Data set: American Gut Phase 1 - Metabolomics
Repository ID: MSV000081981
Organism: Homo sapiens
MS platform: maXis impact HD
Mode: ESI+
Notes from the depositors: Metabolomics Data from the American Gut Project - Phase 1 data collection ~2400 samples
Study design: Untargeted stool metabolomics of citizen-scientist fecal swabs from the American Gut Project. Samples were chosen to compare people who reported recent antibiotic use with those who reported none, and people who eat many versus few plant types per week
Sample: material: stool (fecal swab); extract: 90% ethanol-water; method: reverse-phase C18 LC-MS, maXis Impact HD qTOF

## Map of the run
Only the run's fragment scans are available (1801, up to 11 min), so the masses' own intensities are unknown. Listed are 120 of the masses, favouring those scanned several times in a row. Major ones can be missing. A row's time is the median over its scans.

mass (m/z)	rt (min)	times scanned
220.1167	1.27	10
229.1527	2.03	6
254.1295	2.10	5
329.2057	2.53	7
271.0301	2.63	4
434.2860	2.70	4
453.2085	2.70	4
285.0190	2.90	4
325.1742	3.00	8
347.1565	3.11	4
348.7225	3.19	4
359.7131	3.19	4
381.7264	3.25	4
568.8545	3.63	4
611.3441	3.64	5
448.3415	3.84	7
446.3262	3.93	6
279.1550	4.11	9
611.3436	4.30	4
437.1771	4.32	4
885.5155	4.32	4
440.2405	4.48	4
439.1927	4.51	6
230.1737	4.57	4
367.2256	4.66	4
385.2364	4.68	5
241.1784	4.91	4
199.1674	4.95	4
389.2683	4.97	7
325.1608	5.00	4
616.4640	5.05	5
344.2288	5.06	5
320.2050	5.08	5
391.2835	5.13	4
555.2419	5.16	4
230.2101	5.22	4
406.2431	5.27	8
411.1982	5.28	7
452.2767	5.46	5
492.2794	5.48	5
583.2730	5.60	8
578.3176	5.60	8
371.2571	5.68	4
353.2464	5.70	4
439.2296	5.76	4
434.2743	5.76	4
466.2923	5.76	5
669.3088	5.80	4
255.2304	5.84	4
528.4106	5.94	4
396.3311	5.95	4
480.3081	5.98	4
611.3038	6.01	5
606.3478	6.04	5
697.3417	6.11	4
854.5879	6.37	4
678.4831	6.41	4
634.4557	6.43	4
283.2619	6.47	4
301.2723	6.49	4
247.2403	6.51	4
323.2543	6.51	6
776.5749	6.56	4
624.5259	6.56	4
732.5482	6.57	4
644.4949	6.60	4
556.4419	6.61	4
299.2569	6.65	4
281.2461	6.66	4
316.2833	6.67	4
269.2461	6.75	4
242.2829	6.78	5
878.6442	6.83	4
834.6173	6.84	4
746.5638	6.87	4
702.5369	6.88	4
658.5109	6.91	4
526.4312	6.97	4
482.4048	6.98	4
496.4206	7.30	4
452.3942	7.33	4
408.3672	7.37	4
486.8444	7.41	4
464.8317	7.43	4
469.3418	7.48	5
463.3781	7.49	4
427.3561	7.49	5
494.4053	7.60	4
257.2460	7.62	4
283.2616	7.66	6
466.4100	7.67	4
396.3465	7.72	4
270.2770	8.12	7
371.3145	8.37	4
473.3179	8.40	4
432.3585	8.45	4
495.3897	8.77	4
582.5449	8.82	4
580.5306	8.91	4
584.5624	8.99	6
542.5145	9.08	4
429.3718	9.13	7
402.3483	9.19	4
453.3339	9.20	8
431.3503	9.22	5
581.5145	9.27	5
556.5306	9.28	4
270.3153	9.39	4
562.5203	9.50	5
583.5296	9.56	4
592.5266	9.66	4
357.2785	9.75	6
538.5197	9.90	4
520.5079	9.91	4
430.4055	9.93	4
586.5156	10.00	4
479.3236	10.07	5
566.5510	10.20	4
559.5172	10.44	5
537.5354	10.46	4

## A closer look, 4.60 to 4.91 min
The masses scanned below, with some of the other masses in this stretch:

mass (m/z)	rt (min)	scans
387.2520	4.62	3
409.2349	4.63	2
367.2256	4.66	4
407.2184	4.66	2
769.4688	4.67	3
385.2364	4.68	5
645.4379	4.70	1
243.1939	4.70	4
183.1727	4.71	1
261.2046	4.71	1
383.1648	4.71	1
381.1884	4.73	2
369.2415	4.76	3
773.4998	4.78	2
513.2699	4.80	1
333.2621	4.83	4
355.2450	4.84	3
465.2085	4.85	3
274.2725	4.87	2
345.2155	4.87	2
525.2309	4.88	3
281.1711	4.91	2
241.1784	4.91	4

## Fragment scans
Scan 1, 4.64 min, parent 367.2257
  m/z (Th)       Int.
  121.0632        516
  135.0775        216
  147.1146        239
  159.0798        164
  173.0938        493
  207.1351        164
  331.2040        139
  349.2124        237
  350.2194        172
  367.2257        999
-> The ion is C24H31O3+. (p = 1.00).
Annotated peaks: 367.2257 C24H31O3+ precursor; 349.2124 C24H29O2+ (H2O lost); 331.2040 C24H27O+ (2 H2O lost); 207.1351 C13H19O2+; 173.0938 C12H13O+; 159.0798 C11H11O+; 147.1146 C11H15+; 135.0775 C9H11O+; 121.0632 C8H9O+

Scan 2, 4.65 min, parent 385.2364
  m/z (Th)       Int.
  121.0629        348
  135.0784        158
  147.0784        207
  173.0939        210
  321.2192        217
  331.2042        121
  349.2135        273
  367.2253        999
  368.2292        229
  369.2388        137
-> The ion is C24H33O4+. (p = 1.00).
Annotated peaks: 367.2253 C24H31O3+ (H2O lost); 349.2135 C24H29O2+ (2 H2O lost); 331.2042 C24H27O+ (3 H2O lost); 321.2192 C23H29O+ (CH2O2 + H2O lost); 173.0939 C12H13O+; 147.0784 C10H11O+; 135.0784 C9H11O+; 121.0629 C8H9O+

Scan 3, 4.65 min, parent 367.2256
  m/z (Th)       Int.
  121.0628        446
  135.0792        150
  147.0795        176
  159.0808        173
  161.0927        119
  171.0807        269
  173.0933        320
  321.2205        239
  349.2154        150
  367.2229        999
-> The ion is C24H31O3+. (p = 0.91).
Annotated peaks: 367.2229 C24H31O3+ precursor; 349.2154 C24H29O2+ (H2O lost); 321.2205 C23H29O+ (CH2O2 lost); 173.0933 C12H13O+; 171.0807 C12H11O+; 161.0927 C11H13O+; 147.0795 C10H11O+; 135.0792 C9H11O+; 121.0628 C8H9O+

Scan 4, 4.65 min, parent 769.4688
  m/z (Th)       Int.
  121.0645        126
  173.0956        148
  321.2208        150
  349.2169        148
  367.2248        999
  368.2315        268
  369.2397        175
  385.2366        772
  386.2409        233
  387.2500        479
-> Tentative composition C48H65O8+. (p = 0.82).
Annotated peaks: 387.2500 C24H35O4+; 385.2366 C24H33O4+; 369.2397 C24H33O3+; 367.2248 C24H31O3+; 349.2169 C17H33O7+; 173.0956 C12H13O+; 121.0645 C8H9O+

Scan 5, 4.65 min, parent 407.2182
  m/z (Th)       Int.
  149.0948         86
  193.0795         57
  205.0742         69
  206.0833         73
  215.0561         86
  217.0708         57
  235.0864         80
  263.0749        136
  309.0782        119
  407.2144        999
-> Tentative composition C24H32NaO4+. This scan alone may not settle the call.

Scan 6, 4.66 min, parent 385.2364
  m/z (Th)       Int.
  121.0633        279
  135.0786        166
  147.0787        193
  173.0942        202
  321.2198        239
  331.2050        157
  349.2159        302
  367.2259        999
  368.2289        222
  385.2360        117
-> The ion is C24H33O4+. (p = 1.00).
Annotated peaks: 385.2360 C24H33O4+ precursor; 367.2259 C24H31O3+ (H2O lost); 349.2159 C24H29O2+ (2 H2O lost); 331.2050 C24H27O+ (3 H2O lost); 321.2198 C23H29O+ (CH2O2 + H2O lost); 173.0942 C12H13O+; 147.0787 C10H11O+; 135.0786 C9H11O+; 121.0633 C8H9O+

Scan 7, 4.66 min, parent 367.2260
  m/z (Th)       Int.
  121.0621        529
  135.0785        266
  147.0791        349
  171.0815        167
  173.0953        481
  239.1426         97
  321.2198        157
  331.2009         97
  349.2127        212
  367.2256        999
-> The ion is C24H31O3+. (p = 1.00).
Annotated peaks: 367.2256 C24H31O3+ precursor; 349.2127 C24H29O2+ (H2O lost); 331.2009 C24H27O+ (2 H2O lost); 321.2198 C23H29O+ (CH2O2 lost); 239.1426 C17H19O+; 173.0953 C12H13O+; 147.0791 C10H11O+; 135.0785 C9H11O+; 121.0621 C8H9O+

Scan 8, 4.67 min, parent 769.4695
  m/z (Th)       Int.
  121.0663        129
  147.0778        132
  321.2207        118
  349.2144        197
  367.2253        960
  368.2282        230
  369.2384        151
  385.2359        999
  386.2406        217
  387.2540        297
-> Tentative composition C48H65O8+. (p = 0.82).
Annotated peaks: 385.2359 C24H33O4+; 369.2384 C24H33O3+; 349.2144 C24H29O2+; 147.0778 C10H11O+

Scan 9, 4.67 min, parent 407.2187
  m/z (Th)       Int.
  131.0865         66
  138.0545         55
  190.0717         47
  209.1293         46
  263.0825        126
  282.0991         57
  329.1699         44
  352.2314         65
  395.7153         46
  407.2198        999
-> Tentative composition C24H32NaO4+. This scan alone may not settle the call.

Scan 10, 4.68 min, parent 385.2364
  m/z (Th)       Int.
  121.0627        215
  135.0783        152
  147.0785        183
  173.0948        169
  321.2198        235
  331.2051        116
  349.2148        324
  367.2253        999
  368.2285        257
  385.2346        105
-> The ion is C24H33O4+. (p = 1.00).
Annotated peaks: 385.2346 C24H33O4+ precursor; 367.2253 C24H31O3+ (H2O lost); 349.2148 C24H29O2+ (2 H2O lost); 331.2051 C24H27O+ (3 H2O lost); 321.2198 C23H29O+ (CH2O2 + H2O lost); 173.0948 C12H13O+; 147.0785 C10H11O+; 135.0783 C9H11O+; 121.0627 C8H9O+

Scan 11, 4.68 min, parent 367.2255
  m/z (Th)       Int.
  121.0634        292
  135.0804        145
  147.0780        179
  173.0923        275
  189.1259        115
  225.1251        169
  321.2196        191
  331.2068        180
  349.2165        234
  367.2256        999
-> The ion is C24H31O3+. This scan alone may not settle the call. (p = 0.93).
Annotated peaks: 367.2256 C24H31O3+ precursor; 349.2165 C24H29O2+ (H2O lost); 321.2196 C23H29O+ (CH2O2 lost); 225.1251 C16H17O+; 189.1259 C13H17O+; 147.0780 C10H11O+; 135.0804 C9H11O+; 121.0634 C8H9O+

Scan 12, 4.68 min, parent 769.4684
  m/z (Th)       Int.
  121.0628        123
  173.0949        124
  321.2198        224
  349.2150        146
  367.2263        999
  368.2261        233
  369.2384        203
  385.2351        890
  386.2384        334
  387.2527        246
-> Tentative composition C48H65O8+. (p = 0.82).
Annotated peaks: 387.2527 C24H35O4+; 385.2351 C24H33O4+; 369.2384 C24H33O3+; 321.2198 C23H29O+; 173.0949 C12H13O+; 121.0628 C8H9O+

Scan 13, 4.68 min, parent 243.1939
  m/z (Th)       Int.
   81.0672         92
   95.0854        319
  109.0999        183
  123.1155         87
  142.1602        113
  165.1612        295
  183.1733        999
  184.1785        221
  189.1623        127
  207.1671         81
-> The ion is C14H27O3+. (p = 1.00).
Annotated peaks: 189.1623 C14H21+ (3 H2O lost); 183.1733 C12H23O+ (C2H4O2 lost); 165.1612 C12H21+ (C2H6O3 lost); 123.1155 C9H15+; 109.0999 C8H13+; 95.0854 C7H11+

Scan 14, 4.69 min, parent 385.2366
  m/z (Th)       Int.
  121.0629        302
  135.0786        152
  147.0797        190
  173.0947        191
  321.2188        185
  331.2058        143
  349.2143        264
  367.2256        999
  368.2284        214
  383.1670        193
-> The ion is C24H33O4+. (p = 1.00).
Annotated peaks: 367.2256 C24H31O3+ (H2O lost); 349.2143 C24H29O2+ (2 H2O lost); 331.2058 C24H27O+ (3 H2O lost); 321.2188 C23H29O+ (CH2O2 + H2O lost); 173.0947 C12H13O+; 147.0797 C10H11O+; 135.0786 C9H11O+; 121.0629 C8H9O+

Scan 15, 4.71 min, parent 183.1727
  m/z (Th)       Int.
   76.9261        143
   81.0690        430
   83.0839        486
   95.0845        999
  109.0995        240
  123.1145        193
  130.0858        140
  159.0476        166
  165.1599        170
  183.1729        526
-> C12H23O+; most likely C12H22O as [M+H]+. No structure assigned. (p = 0.88).
Structure candidates for C12H22O [M+H]+, most likely first: Geosmin, CC1CCCC2(C)CCCCC12O, p=0.22; Cyclododecanone, O=C1CCCCCCCCCCC1, p=0.07; something else, p=0.71
Annotated peaks: 183.1729 C12H23O+ precursor; 123.1145 C9H15+ (C3H8O lost); 109.0995 C8H13+ (C4H10O lost); 95.0845 C7H11+ (C5H12O lost); 83.0839 C6H11+; 81.0690 C6H9+

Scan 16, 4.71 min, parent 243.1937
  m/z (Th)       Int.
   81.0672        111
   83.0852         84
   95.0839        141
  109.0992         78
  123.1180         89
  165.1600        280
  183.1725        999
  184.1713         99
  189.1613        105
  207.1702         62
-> The ion is C14H27O3+. (p = 1.00).
Annotated peaks: 207.1702 C14H23O+ (2 H2O lost); 189.1613 C14H21+ (3 H2O lost); 183.1725 C12H23O+ (C2H4O2 lost); 109.0992 C8H13+; 95.0839 C7H11+; 83.0852 C6H11+

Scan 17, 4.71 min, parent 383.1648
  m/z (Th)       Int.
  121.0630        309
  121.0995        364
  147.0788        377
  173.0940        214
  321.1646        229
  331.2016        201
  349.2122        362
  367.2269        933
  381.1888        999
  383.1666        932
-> C17H28NaO8+; most likely C17H28O8 as [M+Na]+. No structure assigned.

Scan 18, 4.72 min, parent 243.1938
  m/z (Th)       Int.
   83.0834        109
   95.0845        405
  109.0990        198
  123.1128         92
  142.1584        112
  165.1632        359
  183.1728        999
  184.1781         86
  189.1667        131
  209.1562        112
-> The ion is C14H27O3+. (p = 1.00).
Annotated peaks: 183.1728 C12H23O+ (C2H4O2 lost); 165.1632 C12H21+ (C2H6O3 lost); 109.0990 C8H13+; 95.0845 C7H11+; 83.0834 C6H11+

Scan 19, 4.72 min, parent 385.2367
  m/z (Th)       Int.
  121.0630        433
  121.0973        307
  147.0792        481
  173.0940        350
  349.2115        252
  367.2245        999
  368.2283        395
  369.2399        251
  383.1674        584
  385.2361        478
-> C24H33O4+; most likely C24H32O4 as [M+H]+. No structure assigned. (p = 0.81).
Structure candidates for C24H32O4 [M+H]+, most likely first: CC(CCC(=O)O)C1CCC2C3CCC4=CC(=O)C=CC4(C)C3CC(=O)C12C, p=0.39; something else, p=0.61
Annotated peaks: 385.2361 C24H33O4+ precursor; 367.2245 C24H31O3+ (H2O lost); 349.2115 C24H29O2+ (2 H2O lost); 173.0940 C12H13O+; 147.0792 C10H11O+; 121.0630 C8H9O+

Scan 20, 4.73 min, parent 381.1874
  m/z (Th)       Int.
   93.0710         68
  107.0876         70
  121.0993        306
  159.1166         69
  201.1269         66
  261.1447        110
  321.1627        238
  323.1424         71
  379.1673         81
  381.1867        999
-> C18H30NaO7+; most likely C18H30O7 as [M+Na]+. No structure assigned. This scan alone may not settle the call. (p = 0.92).
Structure candidates for C18H30O7 [M+Na]+, most likely first: 2-[6-(2,4-diacetyloxybutyl)-3-methyloxan-2-yl]ethyl acetate, CC(=O)OCCC(CC1CCC(C)C(CCOC(C)=O)O1)OC(C)=O, p=0.14; something else, p=0.86
Annotated peaks: 381.1867 C18H30NaO7+ precursor; 321.1627 C16H26NaO5+ (C2H4O2 lost); 201.1269 C14H17O+; 159.1166 C12H15+

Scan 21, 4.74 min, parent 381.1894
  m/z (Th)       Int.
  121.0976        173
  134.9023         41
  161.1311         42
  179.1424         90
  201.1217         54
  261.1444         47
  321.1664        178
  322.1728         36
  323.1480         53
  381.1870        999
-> C18H30NaO7+; most likely C18H30O7 as [M+Na]+. No structure assigned. This scan alone may not settle the call. (p = 0.91).
Annotated peaks: 201.1217 C12H18NaO+; 179.1424 C12H19O+; 161.1311 C12H17+

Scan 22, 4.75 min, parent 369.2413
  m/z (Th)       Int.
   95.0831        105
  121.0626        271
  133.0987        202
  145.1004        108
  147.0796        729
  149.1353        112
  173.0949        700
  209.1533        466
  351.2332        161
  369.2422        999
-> The ion is C24H33O3+. (p = 1.00). Likely class: Steroids and steroid derivatives.
Structure candidates, most likely first: 7alpha-Hydroxy-3-oxochola-1,4-dien-24-oic Acid, CC(CCC(=O)O)C1CCC2C3C(O)CC4=CC(=O)C=CC4(C)C3CCC12C as [M+H-H2O]+, p=0.32; CC12C=CC(=O)C=C1CCC1C2CCC2(C)C(C(CO)CCC(=O)O)CCC12 as [M+H-H2O]+, p=0.04; 3-Oxochola-1,4,6-trien-24-oic acid, CC(CCC(=O)O)C1CCC2C3C=CC4=CC(=O)C=CC4(C)C3CCC12C as [M+H]+, p=0.04; CCCC1CC2C3CCC4=CC(=O)C=CC4(C)C3=CCC2(C)C1C(=O)CO as [M+H]+, p=0.03; CC(CCC(=O)O)C1CCC2C3CC(O)C4=CC(=O)C=CC4(C)C3CCC12C as [M+H-H2O]+, p=0.03; something else, p=0.54
Annotated peaks: 369.2422 C24H33O3+ precursor; 209.1533 C13H21O2+; 173.0949 C12H13O+; 147.0796 C10H11O+; 145.1004 C11H13+; 133.0987 C10H13+; 121.0626 C8H9O+; 95.0831 C7H11+

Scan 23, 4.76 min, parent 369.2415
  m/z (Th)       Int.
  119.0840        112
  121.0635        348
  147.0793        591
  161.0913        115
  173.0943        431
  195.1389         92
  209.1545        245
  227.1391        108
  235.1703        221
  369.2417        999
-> Tentative composition C24H33O3+. (p = 0.59).
Structure candidates for C24H32O3 [M+H]+, most likely first: 3-Oxochola-1,4,6-trien-24-oic acid, CC(CCC(=O)O)C1CCC2C3C=CC4=CC(=O)C=CC4(C)C3CCC12C, p=0.07; CC1CC2C3CCC4=CC(=O)C=CC4(C)C34CC4CC2(C)C1(C)C(=O)CO, p=0.06; CCC(=O)C1(O)C(C)CC2C3CC(C)C4=CC(=O)C=CC4(C)C3=CCC21C, p=0.05; something else, p=0.82
Annotated peaks: 369.2417 C24H33O3+ precursor; 227.1391 C16H19O+; 173.0943 C12H13O+; 147.0793 C10H11O+; 121.0635 C8H9O+; 119.0840 C9H11+

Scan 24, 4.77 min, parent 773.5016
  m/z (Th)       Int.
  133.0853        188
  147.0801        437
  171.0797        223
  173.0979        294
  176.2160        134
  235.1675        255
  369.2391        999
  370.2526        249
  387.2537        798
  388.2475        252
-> Tentative composition C48H69O8+. This scan alone may not settle the call. (p = 0.74).
Annotated peaks: 369.2391 C24H33O3+; 235.1675 C15H23O2+; 171.0797 C12H11O+; 147.0801 C10H11O+

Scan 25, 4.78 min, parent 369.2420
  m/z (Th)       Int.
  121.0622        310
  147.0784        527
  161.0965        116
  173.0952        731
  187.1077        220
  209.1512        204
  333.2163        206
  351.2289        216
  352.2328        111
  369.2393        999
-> The ion is C24H33O3+. (p = 1.00).
Structure candidates, most likely first: 7alpha-Hydroxy-3-oxochola-1,4-dien-24-oic Acid, CC(CCC(=O)O)C1CCC2C3C(O)CC4=CC(=O)C=CC4(C)C3CCC12C as [M+H-H2O]+, p=0.32; CC12C=CC(=O)C=C1CCC1C2CCC2(C)C(C(CO)CCC(=O)O)CCC12 as [M+H-H2O]+, p=0.04; 3-Oxochola-1,4,6-trien-24-oic acid, CC(CCC(=O)O)C1CCC2C3C=CC4=CC(=O)C=CC4(C)C3CCC12C as [M+H]+, p=0.04; CCCC1CC2C3CCC4=CC(=O)C=CC4(C)C3=CCC2(C)C1C(=O)CO as [M+H]+, p=0.03; CC(CCC(=O)O)C1CCC2C3CC(O)C4=CC(=O)C=CC4(C)C3CCC12C as [M+H-H2O]+, p=0.03; something else, p=0.54
Annotated peaks: 369.2393 C24H33O3+ precursor; 351.2289 C24H31O2+ (H2O lost); 333.2163 C24H29O+ (2 H2O lost); 209.1512 C13H21O2+; 173.0952 C12H13O+; 147.0784 C10H11O+; 121.0622 C8H9O+

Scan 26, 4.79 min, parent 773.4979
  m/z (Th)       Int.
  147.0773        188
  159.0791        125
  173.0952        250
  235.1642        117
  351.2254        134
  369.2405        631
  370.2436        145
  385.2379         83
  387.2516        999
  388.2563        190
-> Tentative composition C48H69O8+. (p = 0.58).
Annotated peaks: 387.2516 C24H35O4+; 385.2379 C24H33O4+; 369.2405 C24H33O3+; 351.2254 C24H31O2+; 173.0952 C12H13O+; 159.0791 C11H11O+; 147.0773 C10H11O+

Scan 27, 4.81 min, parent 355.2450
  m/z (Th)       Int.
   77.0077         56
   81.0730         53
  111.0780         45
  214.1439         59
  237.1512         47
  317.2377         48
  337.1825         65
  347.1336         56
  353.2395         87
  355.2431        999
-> Tentative composition C18H36NaO5+. Another ion of the same compound would help confirm this.

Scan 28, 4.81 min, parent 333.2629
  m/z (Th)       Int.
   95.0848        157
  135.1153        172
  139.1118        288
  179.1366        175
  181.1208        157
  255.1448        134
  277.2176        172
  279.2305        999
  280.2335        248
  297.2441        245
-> Tentative composition C18H37O5+. (p = 0.81).
Structure candidates for C18H36O5 [M+H]+, most likely first: 9,10,12-trihydroxyoctadecanoic acid, CCCCCCC(O)CC(O)C(O)CCCCCCCC(=O)O, p=0.10; Isophloionolic acid, O=C(O)CCCCCCCC(O)C(O)CCCCCCCCO, p=0.06; 9,10,13-trihydroxystearic acid, CCCCCC(O)CCC(O)C(O)CCCCCCCC(=O)O, p=0.04; something else, p=0.80
Annotated peaks: 279.2305 C18H31O2+ (3 H2O lost); 181.1208 C11H17O2+; 139.1118 C9H15O+; 135.1153 C10H15+; 95.0848 C7H11+

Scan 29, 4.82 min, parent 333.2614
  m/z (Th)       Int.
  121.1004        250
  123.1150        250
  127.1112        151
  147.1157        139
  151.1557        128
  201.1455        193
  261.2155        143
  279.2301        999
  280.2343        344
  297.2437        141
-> C18H37O5+; most likely C18H36O5 as [M+H]+. No structure assigned. (p = 0.93).
Structure candidates for C18H36O5 [M+H]+, most likely first: 10,11,12-trihydroxyoctadecanoic acid, CCCCCCC(O)C(O)C(O)CCCCCCCCC(=O)O, p=0.09; 9,11,12-trihydroxyoctadecanoic acid, CCCCCCC(O)C(O)CC(O)CCCCCCCC(=O)O, p=0.04; 9,10,12-trihydroxyoctadecanoic acid, CCCCCCC(O)CC(O)C(O)CCCCCCCC(=O)O, p=0.04; Isophloionolic acid, O=C(O)CCCCCCCC(O)C(O)CCCCCCCCO, p=0.03; something else, p=0.80
Annotated peaks: 279.2301 C18H31O2+ (3 H2O lost); 201.1455 C11H21O3+; 147.1157 C11H15+; 127.1112 C8H15O+; 123.1150 C9H15+; 121.1004 C9H13+

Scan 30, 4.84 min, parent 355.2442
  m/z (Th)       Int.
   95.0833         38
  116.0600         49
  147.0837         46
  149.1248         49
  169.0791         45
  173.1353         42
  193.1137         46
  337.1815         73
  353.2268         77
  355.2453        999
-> Elutes with scan 29, and together they fit one molecule, C18H36O5, as [M+H]+ there and [M+Na]+ here. The ion is then C18H36NaO5+.

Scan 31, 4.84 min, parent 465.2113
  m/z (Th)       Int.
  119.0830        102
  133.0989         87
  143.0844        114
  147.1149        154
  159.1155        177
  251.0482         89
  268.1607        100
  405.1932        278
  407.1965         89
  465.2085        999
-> Tentative composition C22H34NaO9+. This scan alone may not settle the call.

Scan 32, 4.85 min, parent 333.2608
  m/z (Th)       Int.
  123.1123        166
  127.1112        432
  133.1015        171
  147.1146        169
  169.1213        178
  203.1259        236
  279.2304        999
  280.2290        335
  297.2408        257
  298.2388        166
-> The ion is C18H37O5+. This scan alone may not settle the call. (p = 0.95).
Structure candidates for C18H36O5 [M+H]+, most likely first: Isophloionolic acid, O=C(O)CCCCCCCC(O)C(O)CCCCCCCCO, p=0.12; 9,10,12-trihydroxyoctadecanoic acid, CCCCCCC(O)CC(O)C(O)CCCCCCCC(=O)O, p=0.06; 9,10,13-trihydroxystearic acid, CCCCCC(O)CCC(O)C(O)CCCCCCCC(=O)O, p=0.04; something else, p=0.78
Annotated peaks: 297.2408 C18H33O3+ (2 H2O lost); 279.2304 C18H31O2+ (3 H2O lost); 203.1259 C10H19O4+; 169.1213 C10H17O2+; 147.1146 C11H15+; 133.1015 C10H13+; 127.1112 C8H15O+

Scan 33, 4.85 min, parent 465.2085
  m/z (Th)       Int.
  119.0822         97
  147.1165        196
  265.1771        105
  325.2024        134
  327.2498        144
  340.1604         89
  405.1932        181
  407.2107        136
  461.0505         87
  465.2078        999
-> Tentative composition C22H34NaO9+. This scan alone may not settle the call.

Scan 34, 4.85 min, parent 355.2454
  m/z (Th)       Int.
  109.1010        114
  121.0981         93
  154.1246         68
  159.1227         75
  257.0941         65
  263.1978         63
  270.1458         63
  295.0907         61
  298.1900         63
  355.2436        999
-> Comes out with scan 29, and the two masses fit one molecule, C18H36O5, as [M+H]+ there and [M+Na]+ here. So this ion is probably C18H36NaO5+.

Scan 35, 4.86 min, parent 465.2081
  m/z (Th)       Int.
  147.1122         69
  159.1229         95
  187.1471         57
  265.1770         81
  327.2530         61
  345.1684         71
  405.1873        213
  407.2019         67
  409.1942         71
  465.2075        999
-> Tentative composition C22H34NaO9+. This scan alone may not settle the call.

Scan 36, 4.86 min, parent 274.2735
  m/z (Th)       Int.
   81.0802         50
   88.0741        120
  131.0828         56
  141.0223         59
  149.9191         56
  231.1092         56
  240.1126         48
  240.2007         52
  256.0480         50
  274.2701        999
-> Tentative composition C16H36NO2+. This scan alone may not settle the call.

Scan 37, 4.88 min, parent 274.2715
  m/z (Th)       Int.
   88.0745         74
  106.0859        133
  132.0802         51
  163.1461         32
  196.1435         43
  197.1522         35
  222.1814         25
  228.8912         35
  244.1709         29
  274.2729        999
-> Tentative composition C16H36NO2+.

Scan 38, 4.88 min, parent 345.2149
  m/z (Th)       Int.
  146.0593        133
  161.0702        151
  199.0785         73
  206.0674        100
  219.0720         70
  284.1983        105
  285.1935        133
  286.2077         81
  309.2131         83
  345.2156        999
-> Tentative composition C20H29N2O3+. This scan alone may not settle the call. (p = 0.72).
Annotated peaks: 345.2156 C20H29N2O3+ precursor; 285.1935 C18H25N2O+ (C2H4O2 lost); 284.1983 C19H26NO+ (CH3NO2 lost); 219.0720 C11H11N2O3+; 161.0702 C9H9N2O+; 146.0593 C9H8NO+

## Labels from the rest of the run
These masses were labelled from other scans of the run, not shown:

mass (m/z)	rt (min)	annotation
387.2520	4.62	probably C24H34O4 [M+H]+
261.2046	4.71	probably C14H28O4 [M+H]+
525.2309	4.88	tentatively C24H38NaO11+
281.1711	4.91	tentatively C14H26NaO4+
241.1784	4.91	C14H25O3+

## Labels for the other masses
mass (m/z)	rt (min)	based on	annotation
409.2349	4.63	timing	probably [M+Na]+ of the molecule that gives 387.2520 (C24H34O4)
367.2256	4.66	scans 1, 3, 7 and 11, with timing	probably [M+H-H2O]+ of the molecule that gives 385.2364 (C24H32O4)
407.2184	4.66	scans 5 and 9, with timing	probably [M+Na]+ of the molecule that gives 385.2364 (C24H32O4)
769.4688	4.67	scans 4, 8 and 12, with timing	probably [2M+H]+ of the molecule that gives 385.2364 (C24H32O4)
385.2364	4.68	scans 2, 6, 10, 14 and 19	probably C24H32O4 [M+H]+
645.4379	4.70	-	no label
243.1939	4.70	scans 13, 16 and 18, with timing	probably [M+H-H2O]+ of the molecule that gives 261.2046 (C14H28O4)
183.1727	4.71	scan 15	probably C12H22O [M+H]+
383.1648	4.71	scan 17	probably C17H28O8 [M+Na]+
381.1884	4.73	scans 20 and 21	probably C18H30O7 [M+Na]+
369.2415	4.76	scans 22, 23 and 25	C24H33O3+
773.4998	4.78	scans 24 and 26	tentatively C48H69O8+
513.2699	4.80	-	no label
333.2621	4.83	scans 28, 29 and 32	probably C18H36O5 [M+H]+
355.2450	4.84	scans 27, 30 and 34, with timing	probably [M+Na]+ of the molecule that gives 333.2621 (C18H36O5)
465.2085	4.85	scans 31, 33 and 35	tentatively C22H34NaO9+
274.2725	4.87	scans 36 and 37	tentatively C16H36NO2+
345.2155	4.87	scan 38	tentatively C20H29N2O3+

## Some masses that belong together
- At 4.62 min, 2 masses probably come from one molecule, C24H34O4: 387.2520 [M+H]+ and 409.2349 [M+Na]+.
- At 4.68 min, 4 masses probably come from one molecule, C24H32O4: 385.2364 [M+H]+, 407.2184 [M+Na]+, 367.2256 [M+H-H2O]+ and 769.4688 [2M+H]+.
- At 4.71 min, 2 masses probably come from one molecule, C14H28O4: 261.2046 [M+H]+ and 243.1939 [M+H-H2O]+.
- At 4.83 min, 2 masses probably come from one molecule, C18H36O5: 333.2621 [M+H]+ and 355.2450 [M+Na]+.